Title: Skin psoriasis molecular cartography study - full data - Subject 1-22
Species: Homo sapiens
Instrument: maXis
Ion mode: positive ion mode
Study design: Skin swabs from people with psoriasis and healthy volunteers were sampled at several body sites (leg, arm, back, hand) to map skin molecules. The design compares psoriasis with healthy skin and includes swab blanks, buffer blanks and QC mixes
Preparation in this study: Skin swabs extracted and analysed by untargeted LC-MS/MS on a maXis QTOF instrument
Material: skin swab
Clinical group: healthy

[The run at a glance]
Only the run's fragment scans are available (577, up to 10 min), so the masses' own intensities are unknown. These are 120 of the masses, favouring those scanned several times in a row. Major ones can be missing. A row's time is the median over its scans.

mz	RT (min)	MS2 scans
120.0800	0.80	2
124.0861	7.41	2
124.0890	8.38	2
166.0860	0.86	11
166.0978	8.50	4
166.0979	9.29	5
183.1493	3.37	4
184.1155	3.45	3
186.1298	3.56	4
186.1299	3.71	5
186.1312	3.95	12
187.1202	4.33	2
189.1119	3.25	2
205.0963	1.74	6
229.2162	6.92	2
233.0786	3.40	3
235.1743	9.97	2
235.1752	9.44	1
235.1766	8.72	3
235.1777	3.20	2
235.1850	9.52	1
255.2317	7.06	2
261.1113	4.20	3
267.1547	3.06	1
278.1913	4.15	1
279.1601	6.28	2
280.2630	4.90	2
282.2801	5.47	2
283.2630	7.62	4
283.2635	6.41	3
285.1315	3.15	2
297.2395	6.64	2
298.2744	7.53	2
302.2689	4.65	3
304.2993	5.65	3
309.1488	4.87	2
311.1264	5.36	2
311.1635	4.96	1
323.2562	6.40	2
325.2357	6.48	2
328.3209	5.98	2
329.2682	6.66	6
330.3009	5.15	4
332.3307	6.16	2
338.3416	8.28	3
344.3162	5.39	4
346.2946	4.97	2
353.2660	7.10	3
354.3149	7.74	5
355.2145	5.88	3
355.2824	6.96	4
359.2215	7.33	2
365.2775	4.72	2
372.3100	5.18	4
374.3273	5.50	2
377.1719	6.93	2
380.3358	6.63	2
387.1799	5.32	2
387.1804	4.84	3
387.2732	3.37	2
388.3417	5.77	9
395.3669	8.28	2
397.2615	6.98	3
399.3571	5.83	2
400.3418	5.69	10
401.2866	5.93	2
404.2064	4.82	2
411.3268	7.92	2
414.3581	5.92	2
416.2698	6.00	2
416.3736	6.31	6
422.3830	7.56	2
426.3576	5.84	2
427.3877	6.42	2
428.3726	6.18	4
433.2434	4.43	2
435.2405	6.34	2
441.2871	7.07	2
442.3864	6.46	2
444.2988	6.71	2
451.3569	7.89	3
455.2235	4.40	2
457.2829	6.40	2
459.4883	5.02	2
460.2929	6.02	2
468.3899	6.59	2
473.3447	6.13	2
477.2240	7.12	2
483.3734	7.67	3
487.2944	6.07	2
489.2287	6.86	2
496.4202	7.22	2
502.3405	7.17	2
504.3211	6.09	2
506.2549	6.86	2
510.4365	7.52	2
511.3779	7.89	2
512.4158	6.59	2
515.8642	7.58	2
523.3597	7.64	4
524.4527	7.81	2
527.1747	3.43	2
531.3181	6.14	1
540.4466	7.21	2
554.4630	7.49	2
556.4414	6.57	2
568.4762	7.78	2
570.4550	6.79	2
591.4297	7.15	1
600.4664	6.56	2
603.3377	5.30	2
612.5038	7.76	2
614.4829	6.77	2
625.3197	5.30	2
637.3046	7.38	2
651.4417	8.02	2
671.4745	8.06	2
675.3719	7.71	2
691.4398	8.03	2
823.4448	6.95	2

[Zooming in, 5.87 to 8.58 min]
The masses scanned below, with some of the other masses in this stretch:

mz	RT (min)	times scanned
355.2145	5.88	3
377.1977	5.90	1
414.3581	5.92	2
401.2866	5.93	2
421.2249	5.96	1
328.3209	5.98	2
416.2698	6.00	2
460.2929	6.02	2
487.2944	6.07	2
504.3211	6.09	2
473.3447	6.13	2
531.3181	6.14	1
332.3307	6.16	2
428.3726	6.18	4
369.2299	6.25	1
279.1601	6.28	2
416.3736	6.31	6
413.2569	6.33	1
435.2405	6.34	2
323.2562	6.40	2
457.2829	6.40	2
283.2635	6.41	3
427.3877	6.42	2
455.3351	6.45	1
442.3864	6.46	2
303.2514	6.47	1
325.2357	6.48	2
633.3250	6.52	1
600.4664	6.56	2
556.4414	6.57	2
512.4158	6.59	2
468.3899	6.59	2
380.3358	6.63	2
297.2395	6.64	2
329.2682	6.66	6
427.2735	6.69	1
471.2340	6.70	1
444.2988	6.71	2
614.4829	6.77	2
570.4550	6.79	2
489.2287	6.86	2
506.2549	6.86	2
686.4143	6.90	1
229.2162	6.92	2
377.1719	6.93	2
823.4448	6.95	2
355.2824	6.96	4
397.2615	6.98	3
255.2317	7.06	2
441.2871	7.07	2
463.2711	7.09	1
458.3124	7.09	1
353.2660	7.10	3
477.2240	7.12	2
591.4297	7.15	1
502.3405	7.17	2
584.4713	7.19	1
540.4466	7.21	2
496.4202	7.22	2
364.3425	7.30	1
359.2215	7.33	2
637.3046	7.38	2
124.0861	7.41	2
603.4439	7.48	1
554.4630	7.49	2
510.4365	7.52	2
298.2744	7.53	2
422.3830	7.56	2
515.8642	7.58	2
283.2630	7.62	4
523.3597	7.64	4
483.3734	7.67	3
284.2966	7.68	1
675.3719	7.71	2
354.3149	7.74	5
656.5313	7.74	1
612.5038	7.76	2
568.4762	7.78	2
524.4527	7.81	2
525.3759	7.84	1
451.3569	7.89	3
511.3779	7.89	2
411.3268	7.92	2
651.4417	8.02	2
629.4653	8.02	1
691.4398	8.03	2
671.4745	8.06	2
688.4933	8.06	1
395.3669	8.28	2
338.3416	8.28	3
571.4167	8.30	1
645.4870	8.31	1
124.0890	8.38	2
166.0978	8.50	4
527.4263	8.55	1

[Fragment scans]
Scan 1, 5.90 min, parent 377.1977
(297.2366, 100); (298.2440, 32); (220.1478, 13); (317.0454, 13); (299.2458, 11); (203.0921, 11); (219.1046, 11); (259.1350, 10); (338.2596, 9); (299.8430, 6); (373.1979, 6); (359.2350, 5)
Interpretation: Best ion formula, uncertain: C16H34NaO6S+. This scan alone may not settle the call. Some main peaks are unassigned, so the spectrum may be mixed.

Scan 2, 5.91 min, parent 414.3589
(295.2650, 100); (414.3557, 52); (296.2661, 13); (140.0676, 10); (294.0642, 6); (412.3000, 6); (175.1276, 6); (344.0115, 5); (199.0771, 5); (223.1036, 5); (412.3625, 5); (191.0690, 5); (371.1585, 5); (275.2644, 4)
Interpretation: Best ion formula, uncertain: C24H48NO4+. This scan alone may not settle the call.
Peak formulas, by exact mass: m/z 414.3557 precursor | m/z 295.2650 C19H35O2+

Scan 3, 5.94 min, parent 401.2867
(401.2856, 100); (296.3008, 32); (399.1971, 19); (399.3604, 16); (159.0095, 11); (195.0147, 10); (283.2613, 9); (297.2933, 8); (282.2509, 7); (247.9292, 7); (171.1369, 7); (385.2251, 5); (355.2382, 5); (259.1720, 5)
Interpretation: Composition C20H42NaO6+; not identified further. This ion alone may not settle the call.

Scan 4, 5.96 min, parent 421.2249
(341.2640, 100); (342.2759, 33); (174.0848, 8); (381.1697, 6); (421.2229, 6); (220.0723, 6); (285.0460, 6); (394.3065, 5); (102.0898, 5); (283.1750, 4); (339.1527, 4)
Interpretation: C18H38NaO7S+; most likely C18H38O7S as [M+Na]+. No structure assigned. This scan alone may not settle the call.
Peak formulas, by exact mass: m/z 421.2229 precursor | m/z 341.2640 C18H38NaO4+ loss of SO3 | m/z 283.1750 C12H27O7+
Structure candidates for C18H38O7S [M+Na]+, most likely first: 2-[2-(2-dodecoxyethoxy)ethoxy]ethyl hydrogen sulfate, CCCCCCCCCCCCOCCOCCOCCOS(=O)(=O)O (37%) | not listed (63%)

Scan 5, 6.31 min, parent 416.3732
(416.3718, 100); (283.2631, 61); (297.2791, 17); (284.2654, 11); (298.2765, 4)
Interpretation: Best ion formula, uncertain: C24H50NO4+. This scan alone may not settle the call.
Peak formulas, by exact mass: m/z 416.3718 precursor | m/z 297.2791 C19H37O2+ | m/z 283.2631 C18H35O2+

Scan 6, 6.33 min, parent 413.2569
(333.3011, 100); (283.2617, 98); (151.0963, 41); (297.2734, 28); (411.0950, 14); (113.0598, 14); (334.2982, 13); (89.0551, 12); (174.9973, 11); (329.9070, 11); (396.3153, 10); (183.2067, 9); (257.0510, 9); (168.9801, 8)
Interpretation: [M+H]+ of C19H40O7S; a weak lead is 2-[2-(2-tridecoxyethoxy)ethoxy]ethyl hydrogen sulfate, CCCCCCCCCCCCCOCCOCCOCCOS(=O)(=O)O or something close to it. Class: Organic sulfuric acids and derivatives. This scan alone may not settle the call.
Peak formulas, by exact mass: m/z 333.3011 C19H41O4+ loss of SO3 | m/z 283.2617 C18H35O2+ | m/z 168.9801 C3H5O6S+ | m/z 151.0963 C6H15O4+ | m/z 113.0598 C6H9O2+

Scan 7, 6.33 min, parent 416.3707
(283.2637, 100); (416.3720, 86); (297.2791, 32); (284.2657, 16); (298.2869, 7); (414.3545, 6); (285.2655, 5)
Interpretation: Best ion formula, uncertain: C24H50NO4+.
Peak formulas, by exact mass: m/z 416.3720 precursor | m/z 297.2791 C19H37O2+ | m/z 283.2637 C18H35O2+

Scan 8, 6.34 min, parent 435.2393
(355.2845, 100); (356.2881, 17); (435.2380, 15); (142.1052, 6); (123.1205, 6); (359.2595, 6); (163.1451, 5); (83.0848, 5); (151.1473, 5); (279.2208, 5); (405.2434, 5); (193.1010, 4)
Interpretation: Appears at about the same time as scan 6, and together they fit one molecule, C19H40O7S, as [M+H]+ there and [M+Na]+ here. So this ion is probably C19H40NaO7S+.

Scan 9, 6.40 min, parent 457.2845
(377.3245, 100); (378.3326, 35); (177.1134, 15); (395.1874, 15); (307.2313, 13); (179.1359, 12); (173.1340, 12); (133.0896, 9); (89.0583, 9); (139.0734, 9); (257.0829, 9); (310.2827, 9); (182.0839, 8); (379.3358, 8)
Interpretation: [M+H]+ of C21H44O8S; probably CCCCCCCCCCCCCOCCOCCOCCOCCOS(=O)(=O)O or a near isomer.
Peak formulas, by exact mass: m/z 377.3245 C21H45O5+ loss of SO3 | m/z 307.2313 C16H35O3S+

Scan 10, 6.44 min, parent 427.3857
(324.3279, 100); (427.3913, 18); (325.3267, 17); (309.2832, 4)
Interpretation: [M+H]+ of C25H50N2O3; a weak lead is carboxymethyl-dimethyl-[3-(octadecanoylamino)propyl]azanium, CCCCCCCCCCCCCCCCCC(=O)NCCC[N+](C)(C)CC(=O)[O-] or something close to it. This scan alone may not settle the call.
Peak formulas, by exact mass: m/z 427.3913 precursor | m/z 324.3279 C21H42NO+

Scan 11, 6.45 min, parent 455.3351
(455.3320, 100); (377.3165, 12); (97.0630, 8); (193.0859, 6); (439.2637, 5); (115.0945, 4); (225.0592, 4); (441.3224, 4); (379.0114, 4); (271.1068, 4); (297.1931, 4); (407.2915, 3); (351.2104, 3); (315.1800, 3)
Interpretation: Best ion formula, uncertain: C24H48NaO6+. This ion alone may not settle the call.

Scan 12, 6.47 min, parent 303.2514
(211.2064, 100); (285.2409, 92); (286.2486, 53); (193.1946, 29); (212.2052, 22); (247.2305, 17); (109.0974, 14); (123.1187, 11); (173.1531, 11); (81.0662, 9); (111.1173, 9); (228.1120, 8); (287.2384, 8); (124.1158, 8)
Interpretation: Level 3: C17H34O4 | [M+H]+ | MG 14:0 or isomer. (monoacylglycerol).
Peak formulas, by exact mass: m/z 285.2409 C17H33O3+ loss of H2O | m/z 211.2064 C14H27O+ loss of C3H8O3 | m/z 193.1946 C14H25+ | m/z 111.1173 C8H15+

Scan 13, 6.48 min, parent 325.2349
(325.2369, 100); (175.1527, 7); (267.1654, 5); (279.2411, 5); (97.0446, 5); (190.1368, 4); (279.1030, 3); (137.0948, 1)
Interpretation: Appears at about the same time as scan 12, and together they fit one molecule, C17H34O4, as [M+H]+ there and [M+Na]+ here. The ion is then C17H34NaO4+.

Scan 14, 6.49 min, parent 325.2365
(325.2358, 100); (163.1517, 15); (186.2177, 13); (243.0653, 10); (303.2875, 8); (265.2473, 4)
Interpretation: Comes out with scan 12, and together they fit one molecule, C17H34O4, as [M+H]+ there and [M+Na]+ here. So this ion is probably C17H34NaO4+.

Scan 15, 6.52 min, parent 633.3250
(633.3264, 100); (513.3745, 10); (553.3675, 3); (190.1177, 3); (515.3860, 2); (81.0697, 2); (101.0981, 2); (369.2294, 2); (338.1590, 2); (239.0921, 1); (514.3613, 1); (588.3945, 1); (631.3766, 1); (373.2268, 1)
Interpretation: Mass differences fit SO3 to 553.3675. Fragments with one fitting formula: 81.0697 C6H9+.

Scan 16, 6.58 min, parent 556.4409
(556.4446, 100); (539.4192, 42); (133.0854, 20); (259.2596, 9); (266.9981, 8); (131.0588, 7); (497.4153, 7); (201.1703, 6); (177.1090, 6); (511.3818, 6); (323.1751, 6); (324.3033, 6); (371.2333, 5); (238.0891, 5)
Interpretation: C28H62NO9+; most likely C28H58O9 as [M+NH4]+. No structure assigned.

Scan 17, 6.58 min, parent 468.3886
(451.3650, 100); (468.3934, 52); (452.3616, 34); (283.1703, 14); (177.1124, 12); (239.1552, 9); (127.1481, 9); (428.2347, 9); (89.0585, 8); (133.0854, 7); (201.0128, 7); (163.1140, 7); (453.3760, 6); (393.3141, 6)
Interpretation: Fragments with one fitting formula: 127.1481 C9H19+, 89.0585 C4H9O2+.

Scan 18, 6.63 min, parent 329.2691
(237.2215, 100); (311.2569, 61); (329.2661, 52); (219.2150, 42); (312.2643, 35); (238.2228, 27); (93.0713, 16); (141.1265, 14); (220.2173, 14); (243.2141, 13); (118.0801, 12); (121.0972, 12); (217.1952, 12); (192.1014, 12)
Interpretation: C19H37O4+; most likely C19H36O4 as [M+H]+. No structure assigned.
Peak formulas, by exact mass: m/z 329.2661 precursor | m/z 311.2569 C19H35O3+ loss of H2O | m/z 237.2215 C16H29O+ loss of C3H8O3 | m/z 217.1952 C16H25+ | m/z 141.1265 C9H17O+

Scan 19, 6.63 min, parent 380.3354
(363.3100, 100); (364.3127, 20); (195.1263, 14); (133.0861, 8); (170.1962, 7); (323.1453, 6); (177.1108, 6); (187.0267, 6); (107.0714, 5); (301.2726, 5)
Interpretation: [M+NH4]+ of C20H42O5; probably 3,6,9,12-Tetraoxatetracosan-1-ol, CCCCCCCCCCCCOCCOCCOCCOCCO or a near isomer. Class: Organooxygen compounds.
Peak formulas, by exact mass: m/z 363.3100 C20H43O5+ loss of NH3 | m/z 301.2726 C18H37O3+ | m/z 107.0714 C4H11O3+

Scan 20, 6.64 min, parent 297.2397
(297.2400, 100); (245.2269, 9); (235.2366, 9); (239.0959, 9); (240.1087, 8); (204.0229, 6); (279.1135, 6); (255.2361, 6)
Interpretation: Composition C18H33O3+; not identified further. This scan alone may not settle the call.

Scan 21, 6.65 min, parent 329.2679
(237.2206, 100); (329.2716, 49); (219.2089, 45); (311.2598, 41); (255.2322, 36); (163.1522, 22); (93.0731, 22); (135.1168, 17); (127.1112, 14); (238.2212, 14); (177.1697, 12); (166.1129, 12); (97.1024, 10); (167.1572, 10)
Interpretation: Likely the lipid MG 16:1 (C19H36O4, [M+H]+).
Peak formulas, by exact mass: m/z 329.2716 precursor | m/z 311.2598 C19H35O3+ loss of H2O | m/z 255.2322 C16H31O2+ loss of C3H6O2 | m/z 237.2206 C16H29O+ loss of C3H8O3 | m/z 219.2089 C16H27+ | m/z 135.1168 C10H15+ | m/z 127.1112 C8H15O+

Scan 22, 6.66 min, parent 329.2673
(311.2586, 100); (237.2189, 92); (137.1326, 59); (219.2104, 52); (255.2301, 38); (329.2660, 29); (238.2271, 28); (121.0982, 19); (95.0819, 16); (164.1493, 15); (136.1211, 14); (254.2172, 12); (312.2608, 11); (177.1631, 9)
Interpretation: A weak lead: MG 16:1, C19H36O4, [M+H]+.
Peak formulas, by exact mass: m/z 329.2660 precursor | m/z 311.2586 C19H35O3+ loss of H2O | m/z 255.2301 C16H31O2+ loss of C3H6O2 | m/z 219.2104 C16H27+ | m/z 177.1631 C13H21+ | m/z 137.1326 C10H17+

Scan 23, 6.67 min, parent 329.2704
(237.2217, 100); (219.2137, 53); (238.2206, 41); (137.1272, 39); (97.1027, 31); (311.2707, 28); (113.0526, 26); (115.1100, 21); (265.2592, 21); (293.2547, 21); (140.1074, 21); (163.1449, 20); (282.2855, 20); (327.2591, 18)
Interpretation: Composition C19H37O4+; not identified further. This scan alone may not settle the call. Some main peaks are unassigned, so the spectrum may be mixed.

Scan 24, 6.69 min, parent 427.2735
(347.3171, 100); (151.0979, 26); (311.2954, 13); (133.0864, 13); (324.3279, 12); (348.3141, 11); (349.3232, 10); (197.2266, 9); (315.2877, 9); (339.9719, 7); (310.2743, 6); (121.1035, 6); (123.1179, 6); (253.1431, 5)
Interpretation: [M+H]+ of C20H42O7S; a weak lead is 2-[2-(2-tetradecoxyethoxy)ethoxy]ethyl hydrogen sulfate, CCCCCCCCCCCCCCOCCOCCOCCOS(=O)(=O)O or something close to it. Class: Organic sulfuric acids and derivatives. This scan alone may not settle the call.
Peak formulas, by exact mass: m/z 347.3171 C20H43O4+ loss of SO3 | m/z 315.2877 C19H39O3+ | m/z 197.2266 C14H29+ | m/z 133.0864 C6H13O3+ | m/z 123.1179 C9H15+

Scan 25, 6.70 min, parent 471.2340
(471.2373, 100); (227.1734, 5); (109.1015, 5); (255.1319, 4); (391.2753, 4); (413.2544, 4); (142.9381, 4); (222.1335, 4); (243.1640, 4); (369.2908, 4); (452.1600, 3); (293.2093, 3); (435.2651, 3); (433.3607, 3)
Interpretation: Appears at about the same time as scan 24, and together they fit one molecule, C20H42O7S, as [M+H]+ there and [M+2Na-H]+ here. Without that clue: Mass differences fit SO3 to 391.2753. Fragments with one fitting formula: 109.1015 C8H13+.

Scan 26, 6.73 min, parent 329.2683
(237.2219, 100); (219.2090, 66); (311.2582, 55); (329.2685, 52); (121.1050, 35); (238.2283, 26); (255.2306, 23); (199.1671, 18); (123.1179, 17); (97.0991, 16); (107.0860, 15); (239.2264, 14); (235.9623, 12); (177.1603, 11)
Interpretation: Likely the lipid MG 16:1 (C19H36O4, [M+H]+).
Peak formulas, by exact mass: m/z 329.2685 precursor | m/z 311.2582 C19H35O3+ loss of H2O | m/z 255.2306 C16H31O2+ loss of C3H6O2 | m/z 237.2219 C16H29O+ loss of C3H8O3 | m/z 219.2090 C16H27+ | m/z 123.1179 C9H15+ | m/z 107.0860 C8H11+

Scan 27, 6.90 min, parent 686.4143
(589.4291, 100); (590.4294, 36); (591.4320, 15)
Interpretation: Candidate ion formulas, none certain: C32H64NO12S+ 0.11.

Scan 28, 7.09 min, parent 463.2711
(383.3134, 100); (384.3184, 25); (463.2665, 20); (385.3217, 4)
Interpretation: [M+Na]+ of C21H44O7S; a weak lead is 2-[2-(2-pentadecoxyethoxy)ethoxy]ethyl hydrogen sulfate, CCCCCCCCCCCCCCCOCCOCCOCCOS(=O)(=O)O or something close to it. Class: Organic sulfuric acids and derivatives.
Peak formulas, by exact mass: m/z 463.2665 precursor | m/z 383.3134 C21H44NaO4+ loss of SO3

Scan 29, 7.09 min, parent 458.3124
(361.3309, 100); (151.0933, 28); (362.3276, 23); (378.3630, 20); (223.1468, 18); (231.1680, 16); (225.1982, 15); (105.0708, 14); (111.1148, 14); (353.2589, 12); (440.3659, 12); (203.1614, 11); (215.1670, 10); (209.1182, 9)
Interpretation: Appears at about the same time as scan 28, and the two masses fit one molecule, C21H44O7S, as [M+Na]+ there and [M+NH4]+ here. So this ion is probably C21H48NO7S+.
Peak formulas, by exact mass: m/z 362.3276 C20H44NO4+ loss of CH4O3S | m/z 361.3309 C21H45O4+ loss of H3NO3S | m/z 223.1468 C17H19+ | m/z 215.1670 C15H21N+• | m/z 209.1182 C12H17O3+ | m/z 105.0708 C8H9+

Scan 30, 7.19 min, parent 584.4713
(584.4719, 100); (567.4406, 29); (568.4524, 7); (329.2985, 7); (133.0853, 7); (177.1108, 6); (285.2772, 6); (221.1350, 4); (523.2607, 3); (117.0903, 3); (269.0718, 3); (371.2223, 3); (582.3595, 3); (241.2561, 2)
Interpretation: Best ion formula, uncertain: C30H66NO9+.

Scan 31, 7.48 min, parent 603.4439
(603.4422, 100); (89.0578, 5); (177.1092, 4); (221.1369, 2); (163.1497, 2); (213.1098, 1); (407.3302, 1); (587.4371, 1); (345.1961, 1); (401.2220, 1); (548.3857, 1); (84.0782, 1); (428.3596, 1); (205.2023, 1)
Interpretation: Best ion formula, uncertain: C31H64NaO9+. This ion alone may not settle the call.

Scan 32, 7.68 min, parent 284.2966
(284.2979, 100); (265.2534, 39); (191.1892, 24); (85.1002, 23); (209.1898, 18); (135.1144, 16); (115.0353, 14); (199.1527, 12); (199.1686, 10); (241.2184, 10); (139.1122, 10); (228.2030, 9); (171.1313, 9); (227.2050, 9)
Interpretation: No annotation.

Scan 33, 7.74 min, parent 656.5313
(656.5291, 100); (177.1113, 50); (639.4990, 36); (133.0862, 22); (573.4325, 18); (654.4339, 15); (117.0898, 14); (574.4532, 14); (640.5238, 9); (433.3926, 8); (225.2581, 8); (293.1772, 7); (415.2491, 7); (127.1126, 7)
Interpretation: C34H74NO10+; most likely C34H70O10 as [M+NH4]+. No structure assigned.
Peak formulas, by exact mass: m/z 656.5291 precursor | m/z 639.4990 C34H71O10+ loss of NH3 | m/z 225.2581 C16H33+ | m/z 127.1126 C8H15O+ | m/z 117.0898 C6H13O2+
Structure candidates for C34H70O10 [M+NH4]+, most likely first: CCCCCCCCCCCCCCCCOCCOCCOCCOCCOCCOCCOCCOCCOCCO (19%) | CC(C)(C)OCCCCCCCCCCCCCCOCCOCCOCCOCCOCCOCCOCCOCCO (5%) | CCCCCCCCOCCOCCOCCOCCOCCOCCOCCOCCOCCOCCCCCCCC (3%) | not listed (73%)

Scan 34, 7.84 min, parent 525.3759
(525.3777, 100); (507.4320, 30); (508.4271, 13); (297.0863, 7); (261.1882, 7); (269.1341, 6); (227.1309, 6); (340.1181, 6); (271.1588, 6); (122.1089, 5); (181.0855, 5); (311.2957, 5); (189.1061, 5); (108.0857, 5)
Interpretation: Not annotated.

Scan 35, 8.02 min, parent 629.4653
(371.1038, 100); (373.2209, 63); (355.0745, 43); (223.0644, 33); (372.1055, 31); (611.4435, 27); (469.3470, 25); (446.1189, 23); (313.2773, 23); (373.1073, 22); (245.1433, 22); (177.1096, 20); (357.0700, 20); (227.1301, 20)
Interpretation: Best ion formula, uncertain: C35H65O9+. This scan alone may not settle the call. Some main peaks are unassigned, so the spectrum may be mixed.

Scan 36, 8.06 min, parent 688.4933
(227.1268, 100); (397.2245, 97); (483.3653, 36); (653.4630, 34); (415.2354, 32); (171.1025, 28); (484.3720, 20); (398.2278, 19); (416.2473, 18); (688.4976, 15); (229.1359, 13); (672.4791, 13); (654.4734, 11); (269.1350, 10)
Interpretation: Best ion formula, uncertain: C37H70NO10+.
Peak formulas, by exact mass: m/z 688.4976 precursor | m/z 672.4791 C37H68O10+• | m/z 654.4734 C37H66O9+• | m/z 653.4630 C37H65O9+ loss of H2O + NH3 | m/z 483.3653 C28H51O6+ | m/z 416.2473 C17H38NO10+ | m/z 415.2354 C21H35O8+ | m/z 227.1268 C12H19O4+ | m/z 171.1025 C9H15O3+

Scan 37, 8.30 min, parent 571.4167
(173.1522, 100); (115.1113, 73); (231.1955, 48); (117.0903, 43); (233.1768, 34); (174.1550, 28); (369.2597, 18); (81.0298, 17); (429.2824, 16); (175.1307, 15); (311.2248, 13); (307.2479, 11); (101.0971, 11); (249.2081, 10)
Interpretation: Fragments with one fitting formula: 101.0971 C6H13O+.

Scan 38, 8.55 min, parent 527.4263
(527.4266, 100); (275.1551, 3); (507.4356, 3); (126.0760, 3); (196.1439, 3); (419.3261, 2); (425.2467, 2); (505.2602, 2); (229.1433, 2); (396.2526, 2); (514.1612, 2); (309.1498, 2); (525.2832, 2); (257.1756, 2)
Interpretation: Best ion formula, uncertain: C29H60NaO6+. This ion alone may not settle the call.

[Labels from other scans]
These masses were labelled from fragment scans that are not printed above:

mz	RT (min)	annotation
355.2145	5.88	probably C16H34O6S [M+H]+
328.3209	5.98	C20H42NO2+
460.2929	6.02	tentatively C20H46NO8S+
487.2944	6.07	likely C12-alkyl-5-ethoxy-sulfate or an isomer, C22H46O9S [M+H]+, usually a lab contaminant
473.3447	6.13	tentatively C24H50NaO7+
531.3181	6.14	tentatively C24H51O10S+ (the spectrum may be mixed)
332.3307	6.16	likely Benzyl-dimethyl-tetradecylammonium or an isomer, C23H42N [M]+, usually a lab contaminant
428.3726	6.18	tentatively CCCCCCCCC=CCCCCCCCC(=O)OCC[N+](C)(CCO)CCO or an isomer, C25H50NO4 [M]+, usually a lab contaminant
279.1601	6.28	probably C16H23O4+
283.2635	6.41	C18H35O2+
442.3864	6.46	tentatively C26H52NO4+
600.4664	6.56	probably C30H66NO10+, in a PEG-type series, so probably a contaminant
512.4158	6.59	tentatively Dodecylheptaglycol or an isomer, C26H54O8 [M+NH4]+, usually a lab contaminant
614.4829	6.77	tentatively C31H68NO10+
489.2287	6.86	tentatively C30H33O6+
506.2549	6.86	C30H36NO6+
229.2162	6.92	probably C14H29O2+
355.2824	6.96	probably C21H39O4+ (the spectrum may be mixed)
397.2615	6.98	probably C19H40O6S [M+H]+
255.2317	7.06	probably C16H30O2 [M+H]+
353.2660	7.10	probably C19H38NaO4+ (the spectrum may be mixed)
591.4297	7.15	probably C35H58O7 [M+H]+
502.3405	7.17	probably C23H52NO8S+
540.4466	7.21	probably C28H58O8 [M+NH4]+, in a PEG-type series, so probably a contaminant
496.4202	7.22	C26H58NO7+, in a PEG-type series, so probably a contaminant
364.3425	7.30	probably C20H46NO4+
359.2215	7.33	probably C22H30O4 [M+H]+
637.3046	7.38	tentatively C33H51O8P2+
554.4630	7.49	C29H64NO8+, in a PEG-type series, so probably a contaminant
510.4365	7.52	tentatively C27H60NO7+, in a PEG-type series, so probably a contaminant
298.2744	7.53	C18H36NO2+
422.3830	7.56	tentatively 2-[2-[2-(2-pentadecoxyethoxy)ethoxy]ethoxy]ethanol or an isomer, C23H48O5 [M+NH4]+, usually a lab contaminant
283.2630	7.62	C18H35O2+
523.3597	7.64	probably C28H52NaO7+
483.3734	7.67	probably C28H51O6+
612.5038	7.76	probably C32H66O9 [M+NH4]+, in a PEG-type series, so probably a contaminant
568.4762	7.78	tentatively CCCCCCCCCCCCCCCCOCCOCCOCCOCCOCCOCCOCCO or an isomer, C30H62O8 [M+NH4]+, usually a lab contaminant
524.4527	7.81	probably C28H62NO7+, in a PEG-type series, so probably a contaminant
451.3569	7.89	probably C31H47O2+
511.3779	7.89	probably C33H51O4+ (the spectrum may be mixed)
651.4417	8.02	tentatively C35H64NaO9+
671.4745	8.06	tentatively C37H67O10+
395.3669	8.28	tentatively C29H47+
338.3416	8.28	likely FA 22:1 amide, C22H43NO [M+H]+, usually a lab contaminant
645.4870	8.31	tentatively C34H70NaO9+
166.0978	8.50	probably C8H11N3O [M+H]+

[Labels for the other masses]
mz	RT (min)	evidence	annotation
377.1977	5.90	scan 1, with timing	probably [M+Na]+ of the molecule that gives 355.2145 (C16H34O6S)
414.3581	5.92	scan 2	tentatively C24H48NO4+
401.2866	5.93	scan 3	probably C20H42NaO6+
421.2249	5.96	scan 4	probably C18H38O7S [M+Na]+
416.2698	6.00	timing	probably [M+NH4]+ of the molecule that gives 421.2249 (C18H38O7S)
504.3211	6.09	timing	probably [M+NH4]+ of the molecule that gives 487.2944 (likely C12-alkyl-5-ethoxy-sulfate or an isomer), usually a lab contaminant
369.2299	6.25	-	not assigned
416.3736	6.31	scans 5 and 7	tentatively C24H50NO4+
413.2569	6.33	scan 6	tentatively 2-[2-(2-tridecoxyethoxy)ethoxy]ethyl hydrogen sulfate or an isomer, C19H40O7S [M+H]+, usually a lab contaminant
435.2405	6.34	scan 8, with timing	probably [M+Na]+ of the molecule that gives 413.2569 (C19H40O7S), usually a lab contaminant
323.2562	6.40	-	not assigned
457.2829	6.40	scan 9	likely CCCCCCCCCCCCCOCCOCCOCCOCCOS(=O)(=O)O or an isomer, C21H44O8S [M+H]+, usually a lab contaminant
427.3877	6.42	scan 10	tentatively carboxymethyl-dimethyl-[3-(octadecanoylamino)propyl]azanium or an isomer, C25H50N2O3 [M+H]+, usually a lab contaminant
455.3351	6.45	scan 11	tentatively C24H48NaO6+
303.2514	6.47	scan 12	tentatively MG 14:0 or an isomer, C17H34O4 [M+H]+
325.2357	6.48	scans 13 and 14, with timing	probably [M+Na]+ of the molecule that gives 303.2514 (tentatively MG 14:0 or an isomer)
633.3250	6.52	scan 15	not assigned
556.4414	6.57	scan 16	probably C28H58O9 [M+NH4]+, in a PEG-type series, so probably a contaminant
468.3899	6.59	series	probably an ethoxylated polymer, one of a series 44.026 Da apart in neutral mass
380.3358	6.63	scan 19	likely 3,6,9,12-Tetraoxatetracosan-1-ol or an isomer, C20H42O5 [M+NH4]+, usually a lab contaminant
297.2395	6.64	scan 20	probably C18H33O3+
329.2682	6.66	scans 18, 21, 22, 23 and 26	likely MG 16:1, C19H36O4 [M+H]+
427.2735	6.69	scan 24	tentatively 2-[2-(2-tetradecoxyethoxy)ethoxy]ethyl hydrogen sulfate or an isomer, C20H42O7S [M+H]+, usually a lab contaminant
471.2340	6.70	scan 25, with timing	probably [M+2Na-H]+ of the molecule that gives 427.2735 (C20H42O7S), usually a lab contaminant
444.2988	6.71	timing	probably [M+NH4]+ of the molecule that gives 427.2735 (C20H42O7S), usually a lab contaminant
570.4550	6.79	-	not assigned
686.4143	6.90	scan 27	not assigned
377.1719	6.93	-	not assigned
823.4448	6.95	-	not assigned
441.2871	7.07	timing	probably [M+H]+ of the molecule that gives 463.2711 (C21H44O7S), usually a lab contaminant
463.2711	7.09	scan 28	tentatively 2-[2-(2-pentadecoxyethoxy)ethoxy]ethyl hydrogen sulfate or an isomer, C21H44O7S [M+Na]+, usually a lab contaminant
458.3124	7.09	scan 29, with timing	probably [M+NH4]+ of the molecule that gives 463.2711 (C21H44O7S), usually a lab contaminant
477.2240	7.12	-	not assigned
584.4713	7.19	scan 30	tentatively C30H66NO9+, in a PEG-type series, so probably a contaminant
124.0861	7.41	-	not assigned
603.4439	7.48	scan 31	tentatively C31H64NaO9+
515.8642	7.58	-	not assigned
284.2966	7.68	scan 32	not assigned
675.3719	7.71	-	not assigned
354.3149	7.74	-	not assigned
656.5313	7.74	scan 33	probably C34H70O10 [M+NH4]+, in a PEG-type series, so probably a contaminant
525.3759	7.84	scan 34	not assigned
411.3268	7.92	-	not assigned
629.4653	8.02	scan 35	tentatively C35H65O9+ (the spectrum may be mixed)
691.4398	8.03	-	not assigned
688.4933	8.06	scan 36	tentatively C37H70NO10+
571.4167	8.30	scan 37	not assigned
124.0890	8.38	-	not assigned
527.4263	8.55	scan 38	tentatively C29H60NaO6+

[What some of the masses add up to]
- At 5.88 min, 2 masses probably come from one molecule, C16H34O6S: 355.2145 [M+H]+ and 377.1977 [M+Na]+.
- At 5.96 min, 2 masses probably come from one molecule, C18H38O7S: 421.2249 [M+Na]+ and 416.2698 [M+NH4]+.
- At 6.07 min, 2 masses probably come from one molecule, likely C12-alkyl-5-ethoxy-sulfate or an isomer (C22H46O9S), usually a lab contaminant: 487.2944 [M+H]+ and 504.3211 [M+NH4]+.
- At 6.33 min, 2 masses probably come from one molecule, tentatively 2-[2-(2-tridecoxyethoxy)ethoxy]ethyl hydrogen sulfate or an isomer (C19H40O7S), usually a lab contaminant: 413.2569 [M+H]+ and 435.2405 [M+Na]+.
- At 6.47 min, 2 masses probably come from one molecule, tentatively MG 14:0 or an isomer (C17H34O4): 303.2514 [M+H]+ and 325.2357 [M+Na]+.
- At 6.69 min, 3 masses probably come from one molecule, tentatively 2-[2-(2-tetradecoxyethoxy)ethoxy]ethyl hydrogen sulfate or an isomer (C20H42O7S), usually a lab contaminant: 427.2735 [M+H]+, 444.2988 [M+NH4]+ and 471.2340 [M+2Na-H]+.
- At 7.09 min, 3 masses probably come from one molecule, tentatively 2-[2-(2-pentadecoxyethoxy)ethoxy]ethyl hydrogen sulfate or an isomer (C21H44O7S), usually a lab contaminant: 463.2711 [M+Na]+, 441.2871 [M+H]+ and 458.3124 [M+NH4]+.